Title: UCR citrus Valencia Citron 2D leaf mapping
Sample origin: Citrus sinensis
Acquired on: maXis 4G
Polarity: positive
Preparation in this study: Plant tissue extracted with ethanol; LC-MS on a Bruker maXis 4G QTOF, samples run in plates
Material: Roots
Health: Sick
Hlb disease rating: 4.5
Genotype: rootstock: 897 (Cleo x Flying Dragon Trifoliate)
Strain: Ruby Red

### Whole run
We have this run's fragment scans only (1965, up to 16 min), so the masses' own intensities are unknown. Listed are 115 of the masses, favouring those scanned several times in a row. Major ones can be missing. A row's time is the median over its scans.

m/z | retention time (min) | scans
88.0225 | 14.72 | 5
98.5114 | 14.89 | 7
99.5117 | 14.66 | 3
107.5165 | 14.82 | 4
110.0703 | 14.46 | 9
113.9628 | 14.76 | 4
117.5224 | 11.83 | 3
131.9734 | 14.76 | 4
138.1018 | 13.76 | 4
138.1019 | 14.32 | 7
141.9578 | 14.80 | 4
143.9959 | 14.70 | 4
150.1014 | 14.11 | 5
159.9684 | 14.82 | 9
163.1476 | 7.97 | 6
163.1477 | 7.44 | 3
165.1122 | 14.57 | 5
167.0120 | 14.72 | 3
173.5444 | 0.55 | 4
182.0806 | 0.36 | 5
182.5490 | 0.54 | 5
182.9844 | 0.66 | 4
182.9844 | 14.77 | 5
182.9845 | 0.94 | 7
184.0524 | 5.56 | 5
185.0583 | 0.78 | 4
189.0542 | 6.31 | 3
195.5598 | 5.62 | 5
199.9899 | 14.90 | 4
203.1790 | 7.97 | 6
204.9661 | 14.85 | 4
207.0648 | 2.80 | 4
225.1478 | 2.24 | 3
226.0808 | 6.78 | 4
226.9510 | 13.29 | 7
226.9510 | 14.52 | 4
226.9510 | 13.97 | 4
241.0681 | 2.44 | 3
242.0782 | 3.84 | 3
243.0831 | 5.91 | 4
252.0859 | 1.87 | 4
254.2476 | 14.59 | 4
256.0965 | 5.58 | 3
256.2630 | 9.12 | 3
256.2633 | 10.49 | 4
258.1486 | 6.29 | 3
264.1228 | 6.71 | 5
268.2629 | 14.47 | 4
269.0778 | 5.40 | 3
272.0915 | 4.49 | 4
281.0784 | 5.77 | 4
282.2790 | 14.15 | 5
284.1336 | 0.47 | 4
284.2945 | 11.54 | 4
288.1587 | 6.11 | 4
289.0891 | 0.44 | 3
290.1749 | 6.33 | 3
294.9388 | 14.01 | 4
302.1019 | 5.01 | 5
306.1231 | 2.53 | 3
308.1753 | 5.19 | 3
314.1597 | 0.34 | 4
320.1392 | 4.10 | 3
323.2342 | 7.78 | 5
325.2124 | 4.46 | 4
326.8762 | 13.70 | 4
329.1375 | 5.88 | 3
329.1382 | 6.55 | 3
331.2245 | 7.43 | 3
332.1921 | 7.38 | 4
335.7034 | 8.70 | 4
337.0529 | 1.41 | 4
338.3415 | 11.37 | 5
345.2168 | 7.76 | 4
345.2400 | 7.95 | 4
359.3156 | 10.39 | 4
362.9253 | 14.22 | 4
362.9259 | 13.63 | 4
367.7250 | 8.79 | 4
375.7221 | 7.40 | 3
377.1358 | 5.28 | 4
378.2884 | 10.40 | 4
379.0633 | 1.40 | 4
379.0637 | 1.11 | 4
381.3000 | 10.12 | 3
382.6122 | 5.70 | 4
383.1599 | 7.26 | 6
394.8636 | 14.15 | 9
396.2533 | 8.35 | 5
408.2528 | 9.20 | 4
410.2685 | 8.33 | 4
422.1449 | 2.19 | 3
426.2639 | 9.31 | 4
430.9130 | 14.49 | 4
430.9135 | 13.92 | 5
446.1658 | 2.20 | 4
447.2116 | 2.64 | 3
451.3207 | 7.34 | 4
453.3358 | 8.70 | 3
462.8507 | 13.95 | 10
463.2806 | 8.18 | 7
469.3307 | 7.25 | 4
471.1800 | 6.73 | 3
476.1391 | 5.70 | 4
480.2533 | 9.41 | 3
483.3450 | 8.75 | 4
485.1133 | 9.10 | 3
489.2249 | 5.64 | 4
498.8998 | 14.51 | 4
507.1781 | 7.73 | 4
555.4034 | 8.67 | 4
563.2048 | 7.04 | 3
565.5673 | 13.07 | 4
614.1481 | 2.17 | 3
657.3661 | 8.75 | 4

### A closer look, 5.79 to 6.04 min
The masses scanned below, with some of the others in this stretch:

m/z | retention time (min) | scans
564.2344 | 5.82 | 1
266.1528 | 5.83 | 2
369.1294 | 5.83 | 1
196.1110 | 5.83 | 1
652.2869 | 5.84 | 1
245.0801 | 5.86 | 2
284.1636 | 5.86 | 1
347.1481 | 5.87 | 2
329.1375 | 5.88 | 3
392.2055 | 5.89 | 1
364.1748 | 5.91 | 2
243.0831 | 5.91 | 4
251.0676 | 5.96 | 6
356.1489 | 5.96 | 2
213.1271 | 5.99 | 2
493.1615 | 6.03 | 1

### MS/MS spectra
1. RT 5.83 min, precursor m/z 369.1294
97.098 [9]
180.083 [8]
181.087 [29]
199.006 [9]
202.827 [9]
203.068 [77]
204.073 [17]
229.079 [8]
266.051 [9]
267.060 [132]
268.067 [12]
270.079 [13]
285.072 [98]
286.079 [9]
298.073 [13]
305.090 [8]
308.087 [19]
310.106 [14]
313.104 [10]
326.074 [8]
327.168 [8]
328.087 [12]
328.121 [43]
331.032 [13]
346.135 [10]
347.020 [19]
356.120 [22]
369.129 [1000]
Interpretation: Best ion formula, uncertain: C19H22NaO6+. Estimated probability 0.81.
Assigned peaks:
181.087 C10H13O3+
267.060 C14H12NaO4+
285.072 C14H14NaO5+ (loss of C5H8O)
313.104 C16H18NaO5+ (loss of C3H4O)
369.129 precursor

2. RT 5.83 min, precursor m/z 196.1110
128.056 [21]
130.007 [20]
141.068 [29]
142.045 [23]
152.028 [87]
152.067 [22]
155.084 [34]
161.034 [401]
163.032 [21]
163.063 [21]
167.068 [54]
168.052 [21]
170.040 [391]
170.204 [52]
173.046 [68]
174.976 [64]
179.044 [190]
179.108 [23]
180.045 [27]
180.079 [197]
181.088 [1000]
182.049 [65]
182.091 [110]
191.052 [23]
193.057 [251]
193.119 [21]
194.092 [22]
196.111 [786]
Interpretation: Best ion formula, uncertain: C14H14N+.

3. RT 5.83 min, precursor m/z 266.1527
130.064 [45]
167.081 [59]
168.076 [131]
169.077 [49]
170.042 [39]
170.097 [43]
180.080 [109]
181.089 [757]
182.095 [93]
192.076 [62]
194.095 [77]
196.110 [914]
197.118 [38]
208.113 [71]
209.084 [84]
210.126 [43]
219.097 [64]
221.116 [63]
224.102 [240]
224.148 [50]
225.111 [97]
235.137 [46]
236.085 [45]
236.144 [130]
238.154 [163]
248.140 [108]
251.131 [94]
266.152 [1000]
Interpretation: Composition C18H20NO+; not identified further. Estimated probability 1.00.
Assigned peaks:
130.064 C9H8N+
170.097 C12H12N+ (loss of C6H8O)
180.080 C13H10N+ (loss of C5H10O)
182.095 C13H12N+ (loss of C5H8O)
194.095 C14H12N+ (loss of C4H8O)
196.110 C14H14N+ (loss of C4H6O)
208.113 C15H14N+ (loss of C3H6O)
210.126 C15H16N+ (loss of C3H4O)
236.144 C17H18N+ (loss of CH2O)
266.152 precursor

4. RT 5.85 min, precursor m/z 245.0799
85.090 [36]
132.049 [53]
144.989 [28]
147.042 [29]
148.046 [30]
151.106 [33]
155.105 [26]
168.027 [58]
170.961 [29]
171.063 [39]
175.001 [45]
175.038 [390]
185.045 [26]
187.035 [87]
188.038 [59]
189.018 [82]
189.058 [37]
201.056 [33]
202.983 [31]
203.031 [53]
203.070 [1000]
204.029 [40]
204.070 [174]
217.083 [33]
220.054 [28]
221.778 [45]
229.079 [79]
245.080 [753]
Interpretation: Composition C14H13O4+; not identified further. A better scan would help confirm this. Estimated probability 0.95.
Assigned peaks:
175.038 C10H7O3+ (loss of C4H6O)
203.070 C12H11O3+ (loss of C2H2O)
245.080 precursor
Chance of each structure:
Khellactone, CC1(C)Oc2ccc3ccc(=O)oc3c2C(O)C1O as [M+H-H2O]+: 27%
(2-oxo-8-prop-2-enylchromen-7-yl) acetate, C=CCc1c(OC(C)=O)ccc2ccc(=O)oc12 as [M+H]+: 4%
(5,8-dioxonaphthalen-2-yl) butanoate, CCCC(=O)Oc1ccc2c(c1)C(=O)C=CC2=O as [M+H]+: 3%
Suberenone, COc1cc2oc(=O)ccc2cc1C=CC(C)=O as [M+H]+: 3%
not listed: 63%

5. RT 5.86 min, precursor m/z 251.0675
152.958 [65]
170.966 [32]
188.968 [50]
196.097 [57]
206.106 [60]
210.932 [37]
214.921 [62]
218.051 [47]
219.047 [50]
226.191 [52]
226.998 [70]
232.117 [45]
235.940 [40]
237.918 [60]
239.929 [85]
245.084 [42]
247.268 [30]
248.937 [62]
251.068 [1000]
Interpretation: Composition C14H12NaO3+; not identified further. This ion alone may not settle the call.

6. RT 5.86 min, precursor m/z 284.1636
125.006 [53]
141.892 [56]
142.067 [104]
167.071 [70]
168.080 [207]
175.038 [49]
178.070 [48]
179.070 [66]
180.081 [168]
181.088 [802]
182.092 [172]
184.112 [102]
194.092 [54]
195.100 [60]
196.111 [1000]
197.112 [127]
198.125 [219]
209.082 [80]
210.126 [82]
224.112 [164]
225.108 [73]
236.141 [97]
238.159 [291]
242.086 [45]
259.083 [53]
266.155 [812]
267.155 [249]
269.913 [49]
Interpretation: Likely formula C18H21NO2 ([M+H]+, ion C18H22NO2+). Estimated probability 0.88.
Assigned peaks:
168.080 C12H10N+
180.081 C13H10N+
184.112 C13H14N+
196.111 C14H14N+ (loss of C4H8O2)
210.126 C15H16N+ (loss of C3H6O2)
236.141 C17H18N+ (loss of CH4O2)
238.159 C17H20N+ (loss of CH2O2)
266.155 C18H20NO+ (loss of H2O)

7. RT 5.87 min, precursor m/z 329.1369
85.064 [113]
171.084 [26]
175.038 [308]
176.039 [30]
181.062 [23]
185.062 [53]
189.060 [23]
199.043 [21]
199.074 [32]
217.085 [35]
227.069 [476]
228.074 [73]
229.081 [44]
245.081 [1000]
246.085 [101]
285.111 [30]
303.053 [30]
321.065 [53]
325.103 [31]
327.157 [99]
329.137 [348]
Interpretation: Composition C19H21O5+; not identified further. Estimated probability 1.00.
Assigned peaks:
85.064 C5H9O+
175.038 C10H7O3+
227.069 C14H11O3+
245.081 C14H13O4+ (loss of C5H8O)
329.137 precursor
Chance of each structure for C19H22O6 [M+H-H2O]+:
CC(C)CC(=O)OC1C(O)c2c(ccc3ccc(=O)oc23)OC1(C)C: 13%
not listed: 87%

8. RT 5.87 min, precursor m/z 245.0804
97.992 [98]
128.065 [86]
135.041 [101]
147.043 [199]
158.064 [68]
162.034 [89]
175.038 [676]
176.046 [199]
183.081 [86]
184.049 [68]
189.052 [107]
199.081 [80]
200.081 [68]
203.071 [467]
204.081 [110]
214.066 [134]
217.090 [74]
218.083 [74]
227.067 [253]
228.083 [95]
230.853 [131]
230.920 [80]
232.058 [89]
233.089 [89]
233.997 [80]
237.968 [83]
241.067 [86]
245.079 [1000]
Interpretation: Best ion formula, uncertain: C14H13O4+. May be an in-source fragment.

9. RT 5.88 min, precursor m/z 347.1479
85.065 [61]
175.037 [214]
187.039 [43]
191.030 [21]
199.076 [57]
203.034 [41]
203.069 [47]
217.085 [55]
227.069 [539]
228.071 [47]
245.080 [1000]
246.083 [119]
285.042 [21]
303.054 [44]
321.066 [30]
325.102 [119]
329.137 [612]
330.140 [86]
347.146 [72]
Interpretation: Likely formula C19H22O6 ([M+H]+, ion C19H23O6+). Estimated probability 1.00.
Assigned peaks:
85.065 C5H9O+
187.039 C11H7O3+
199.076 C13H11O2+
203.034 C11H7O4+
203.069 C12H11O3+
217.085 C13H13O3+
227.069 C14H11O3+
245.080 C14H13O4+
329.137 C19H21O5+ (loss of H2O)
347.146 precursor
Chance of each structure for C19H22O6 [M+H]+:
CC(C)CC(=O)OC1C(O)c2c(ccc3ccc(=O)oc23)OC1(C)C: 47%
CCC(C)C(=O)OC1C(O)c2c(ccc3ccc(=O)oc23)OC1(C)C: 8%
CC(C)CC(=O)OC1c2c(ccc3ccc(=O)oc23)OC(C)(C)C1O: 3%
not listed: 42%

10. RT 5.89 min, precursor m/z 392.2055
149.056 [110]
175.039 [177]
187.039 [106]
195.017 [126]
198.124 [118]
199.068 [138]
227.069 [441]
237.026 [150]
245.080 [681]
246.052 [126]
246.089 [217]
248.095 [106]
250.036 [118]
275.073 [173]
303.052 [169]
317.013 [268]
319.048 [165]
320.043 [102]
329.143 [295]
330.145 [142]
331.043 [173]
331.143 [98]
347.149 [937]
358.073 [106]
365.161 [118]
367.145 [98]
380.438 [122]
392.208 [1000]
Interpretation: Best ion formula, uncertain: C21H30NO6+. A better scan would help confirm this.

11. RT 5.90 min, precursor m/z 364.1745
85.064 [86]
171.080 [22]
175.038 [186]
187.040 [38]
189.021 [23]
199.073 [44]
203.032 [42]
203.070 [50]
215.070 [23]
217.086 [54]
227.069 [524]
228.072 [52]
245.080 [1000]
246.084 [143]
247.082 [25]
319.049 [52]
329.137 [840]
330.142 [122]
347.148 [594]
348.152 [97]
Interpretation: Elutes with scan 9, and the two masses fit one molecule, C19H22O6, as [M+H]+ there and [M+NH4]+ here. Tentatively CC(C)CC(=O)OC1C(O)c2c(ccc3ccc(=O)oc23)OC1(C)C or a related isomer (C19H22O6, [M+NH4]+). Estimated probability 0.51.
Assigned peaks:
85.064 C5H9O+
175.038 C10H7O3+
203.032 C11H7O4+
203.070 C12H11O3+
217.086 C13H13O3+
245.080 C14H13O4+
329.137 C19H21O5+ (loss of H2O + NH3)
347.148 C19H23O6+ (loss of NH3)
Chance of each structure for C19H22O6 [M+NH4]+:
CC(C)CC(=O)OC1C(O)c2c(ccc3ccc(=O)oc23)OC1(C)C: 34%
CC(C)CC(=O)OC1c2c(ccc3ccc(=O)oc23)OC(C)(C)C1O: 8%
CCC(C)C(=O)OC1C(O)c2c(ccc3ccc(=O)oc23)OC1(C)C: 6%
CCC(C)C(=O)OC1c2c(ccc3ccc(=O)oc23)OC(C)(C)C1O: 3%
not listed: 49%

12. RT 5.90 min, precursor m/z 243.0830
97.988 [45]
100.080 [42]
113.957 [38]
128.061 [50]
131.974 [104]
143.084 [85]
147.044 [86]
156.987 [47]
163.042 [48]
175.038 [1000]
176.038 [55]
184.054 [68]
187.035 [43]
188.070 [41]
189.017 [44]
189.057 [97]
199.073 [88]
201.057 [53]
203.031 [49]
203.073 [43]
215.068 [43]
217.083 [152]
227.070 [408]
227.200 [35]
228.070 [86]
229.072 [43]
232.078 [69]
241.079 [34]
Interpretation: Reads as calcium adduct ion (CaC11H20OCl+). Estimated probability 0.55.

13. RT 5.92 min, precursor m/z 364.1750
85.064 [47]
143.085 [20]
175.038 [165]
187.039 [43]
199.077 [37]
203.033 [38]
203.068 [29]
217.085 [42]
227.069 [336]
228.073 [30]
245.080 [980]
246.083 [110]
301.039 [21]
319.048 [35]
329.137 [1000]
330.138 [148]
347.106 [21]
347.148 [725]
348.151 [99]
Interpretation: Elutes with scan 9, and together they fit one molecule, C19H22O6, as [M+H]+ there and [M+NH4]+ here. Tentatively CC(C)CC(=O)OC1C(O)c2c(ccc3ccc(=O)oc23)OC1(C)C or a related isomer (C19H22O6, [M+NH4]+). Estimated probability 0.51.
Assigned peaks:
85.064 C5H9O+
175.038 C10H7O3+
187.039 C11H7O3+
217.085 C13H13O3+
245.080 C14H13O4+
329.137 C19H21O5+ (loss of H2O + NH3)
347.148 C19H23O6+ (loss of NH3)
Chance of each structure for C19H22O6 [M+NH4]+:
CC(C)CC(=O)OC1C(O)c2c(ccc3ccc(=O)oc23)OC1(C)C: 34%
CC(C)CC(=O)OC1c2c(ccc3ccc(=O)oc23)OC(C)(C)C1O: 8%
CCC(C)C(=O)OC1C(O)c2c(ccc3ccc(=O)oc23)OC1(C)C: 6%
CCC(C)C(=O)OC1c2c(ccc3ccc(=O)oc23)OC(C)(C)C1O: 3%
not listed: 49%

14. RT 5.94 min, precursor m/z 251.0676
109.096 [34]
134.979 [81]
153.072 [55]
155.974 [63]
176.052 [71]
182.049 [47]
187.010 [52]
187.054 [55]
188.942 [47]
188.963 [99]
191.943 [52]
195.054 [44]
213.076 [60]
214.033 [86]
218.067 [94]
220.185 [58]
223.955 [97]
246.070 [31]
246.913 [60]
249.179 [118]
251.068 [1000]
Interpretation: Composition C14H12NaO3+; not identified further. This ion alone may not settle the call.

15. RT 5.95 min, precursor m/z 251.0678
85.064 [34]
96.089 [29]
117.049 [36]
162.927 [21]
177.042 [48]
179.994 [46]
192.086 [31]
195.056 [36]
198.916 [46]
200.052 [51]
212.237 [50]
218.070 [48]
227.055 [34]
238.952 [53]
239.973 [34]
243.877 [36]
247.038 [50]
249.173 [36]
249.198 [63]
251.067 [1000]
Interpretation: Composition C14H12NaO3+; not identified further. This ion alone may not settle the call.

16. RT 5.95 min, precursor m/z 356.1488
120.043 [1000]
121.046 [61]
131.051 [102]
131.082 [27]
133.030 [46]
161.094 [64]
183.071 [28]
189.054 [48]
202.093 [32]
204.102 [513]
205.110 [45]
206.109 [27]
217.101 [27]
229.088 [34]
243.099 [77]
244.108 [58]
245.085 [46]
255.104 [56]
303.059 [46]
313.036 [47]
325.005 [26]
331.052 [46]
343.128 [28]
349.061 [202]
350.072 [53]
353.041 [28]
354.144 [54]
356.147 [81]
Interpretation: Likely formula C20H21NO5 ([M+H]+, ion C20H22NO5+). Estimated probability 0.82.
Assigned peaks:
120.043 C7H6NO+
133.030 C8H5O2+
189.054 C11H9O3+
204.102 C12H14NO2+

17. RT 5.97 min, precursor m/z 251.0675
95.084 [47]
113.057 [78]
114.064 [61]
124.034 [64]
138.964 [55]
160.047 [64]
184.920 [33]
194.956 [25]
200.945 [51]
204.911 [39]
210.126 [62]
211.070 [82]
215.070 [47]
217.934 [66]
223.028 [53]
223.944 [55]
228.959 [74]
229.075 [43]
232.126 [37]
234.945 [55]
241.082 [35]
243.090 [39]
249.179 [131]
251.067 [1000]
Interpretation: Composition C14H12NaO3+; not identified further. This ion alone may not settle the call.

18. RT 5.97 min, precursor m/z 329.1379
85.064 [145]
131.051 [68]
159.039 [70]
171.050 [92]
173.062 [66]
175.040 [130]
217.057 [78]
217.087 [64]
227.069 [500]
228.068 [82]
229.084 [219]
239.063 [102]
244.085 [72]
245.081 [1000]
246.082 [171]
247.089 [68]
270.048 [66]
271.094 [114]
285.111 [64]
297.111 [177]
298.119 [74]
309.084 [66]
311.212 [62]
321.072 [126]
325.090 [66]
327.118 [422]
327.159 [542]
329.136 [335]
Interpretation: Elutes with scan 11, and together they fit one molecule, C19H22O6, as [M+NH4]+ there and [M+H-H2O]+ here. So this ion is probably C19H21O5+.
Assigned peaks:
85.064 C5H9O+
175.040 C10H7O3+
217.087 C13H13O3+
227.069 C14H11O3+
229.084 C14H13O3+
245.081 C14H13O4+ (loss of C5H8O)
271.094 C16H15O4+ (loss of C3H6O)
285.111 C17H17O4+ (loss of C2H4O)
297.111 C18H17O4+ (loss of CH4O)
329.136 precursor

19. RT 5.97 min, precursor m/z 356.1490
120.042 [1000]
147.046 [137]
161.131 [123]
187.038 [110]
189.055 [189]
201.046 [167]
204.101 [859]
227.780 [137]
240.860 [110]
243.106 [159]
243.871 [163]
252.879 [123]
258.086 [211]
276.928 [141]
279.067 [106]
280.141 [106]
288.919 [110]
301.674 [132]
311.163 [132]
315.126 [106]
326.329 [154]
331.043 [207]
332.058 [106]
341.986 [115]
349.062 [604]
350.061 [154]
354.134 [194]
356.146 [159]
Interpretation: Best ion formula, uncertain: C20H22NO5+.

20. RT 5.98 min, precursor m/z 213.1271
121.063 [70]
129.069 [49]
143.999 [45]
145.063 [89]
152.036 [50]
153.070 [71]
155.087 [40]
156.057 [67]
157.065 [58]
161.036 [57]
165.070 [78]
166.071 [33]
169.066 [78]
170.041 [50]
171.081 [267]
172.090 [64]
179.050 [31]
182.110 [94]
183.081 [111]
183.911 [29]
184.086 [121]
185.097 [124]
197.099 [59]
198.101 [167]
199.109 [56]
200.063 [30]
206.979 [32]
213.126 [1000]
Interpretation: Best ion formula, uncertain: C15H17O+.

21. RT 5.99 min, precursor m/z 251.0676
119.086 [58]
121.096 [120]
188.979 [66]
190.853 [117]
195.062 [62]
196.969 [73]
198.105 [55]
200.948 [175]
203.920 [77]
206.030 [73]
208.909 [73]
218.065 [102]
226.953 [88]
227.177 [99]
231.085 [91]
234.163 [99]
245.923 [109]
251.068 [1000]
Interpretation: Composition C14H12NaO3+; not identified further. This ion alone may not settle the call.

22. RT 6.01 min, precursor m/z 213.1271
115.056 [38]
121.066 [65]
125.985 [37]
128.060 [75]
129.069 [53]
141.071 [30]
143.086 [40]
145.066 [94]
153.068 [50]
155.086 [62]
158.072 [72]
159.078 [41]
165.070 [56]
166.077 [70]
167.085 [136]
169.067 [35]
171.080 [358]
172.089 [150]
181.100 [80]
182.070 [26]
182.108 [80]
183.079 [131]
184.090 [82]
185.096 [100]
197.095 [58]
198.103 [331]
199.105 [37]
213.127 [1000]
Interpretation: Composition C15H17O+; not identified further. Estimated probability 1.00.
Assigned peaks:
115.056 C9H7+ (loss of C6H10O)
121.066 C8H9O+ (loss of C7H8)
129.069 C10H9+ (loss of C5H8O)
141.071 C11H9+ (loss of C4H8O)
143.086 C11H11+ (loss of C4H6O)
145.066 C10H9O+ (loss of C5H8)
155.086 C12H11+ (loss of C3H6O)
165.070 C13H9+
167.085 C13H11+ (loss of C2H6O)
171.080 C12H11O+ (loss of C3H6)
181.100 C14H13+ (loss of CH4O)
183.079 C13H11O+ (loss of C2H6)
185.096 C13H13O+ (loss of C2H4)
197.095 C14H13O+ (loss of CH4)
213.127 precursor

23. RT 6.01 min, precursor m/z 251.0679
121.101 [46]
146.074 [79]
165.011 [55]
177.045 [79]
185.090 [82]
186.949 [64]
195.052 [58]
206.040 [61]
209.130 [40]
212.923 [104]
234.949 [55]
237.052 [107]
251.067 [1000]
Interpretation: Composition C14H12NaO3+; not identified further. This ion alone may not settle the call.

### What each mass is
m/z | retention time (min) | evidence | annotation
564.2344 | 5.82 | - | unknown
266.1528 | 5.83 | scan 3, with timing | probably [M+H-H2O]+ of the molecule that gives 284.1636 (C18H21NO2)
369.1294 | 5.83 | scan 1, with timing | probably [M+Na]+ of the molecule that gives 364.1748 (C19H22O6)
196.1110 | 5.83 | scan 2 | tentatively C14H14N+
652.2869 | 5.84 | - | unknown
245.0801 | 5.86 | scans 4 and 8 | probably C14H13O4+
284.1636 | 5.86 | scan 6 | probably C18H21NO2 [M+H]+
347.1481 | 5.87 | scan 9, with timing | probably [M+H]+ of the molecule that gives 364.1748 (C19H22O6)
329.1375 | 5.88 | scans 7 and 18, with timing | probably [M+H-H2O]+ of the molecule that gives 364.1748 (C19H22O6)
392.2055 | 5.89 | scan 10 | tentatively C21H30NO6+
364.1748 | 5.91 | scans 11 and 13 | tentatively CC(C)CC(=O)OC1C(O)c2c(ccc3ccc(=O)oc23)OC1(C)C or an isomer, C19H22O6 [M+NH4]+
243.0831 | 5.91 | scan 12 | probably a calcium adduct ion
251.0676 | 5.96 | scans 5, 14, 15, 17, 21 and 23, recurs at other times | probably C14H12NaO3+ (perhaps background, or a peak's tail)
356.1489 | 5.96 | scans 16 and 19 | probably C20H21NO5 [M+H]+
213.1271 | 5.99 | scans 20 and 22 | tentatively C15H17O+
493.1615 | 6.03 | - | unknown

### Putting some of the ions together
- At 5.86 min, 2 masses probably come from one molecule, C18H21NO2: 284.1636 [M+H]+ and 266.1528 [M+H-H2O]+.
- At 5.91 min, 4 masses probably come from one molecule, tentatively CC(C)CC(=O)OC1C(O)c2c(ccc3ccc(=O)oc23)OC1(C)C or an isomer (C19H22O6): 364.1748 [M+NH4]+, 347.1481 [M+H]+, 369.1294 [M+Na]+ and 329.1375 [M+H-H2O]+.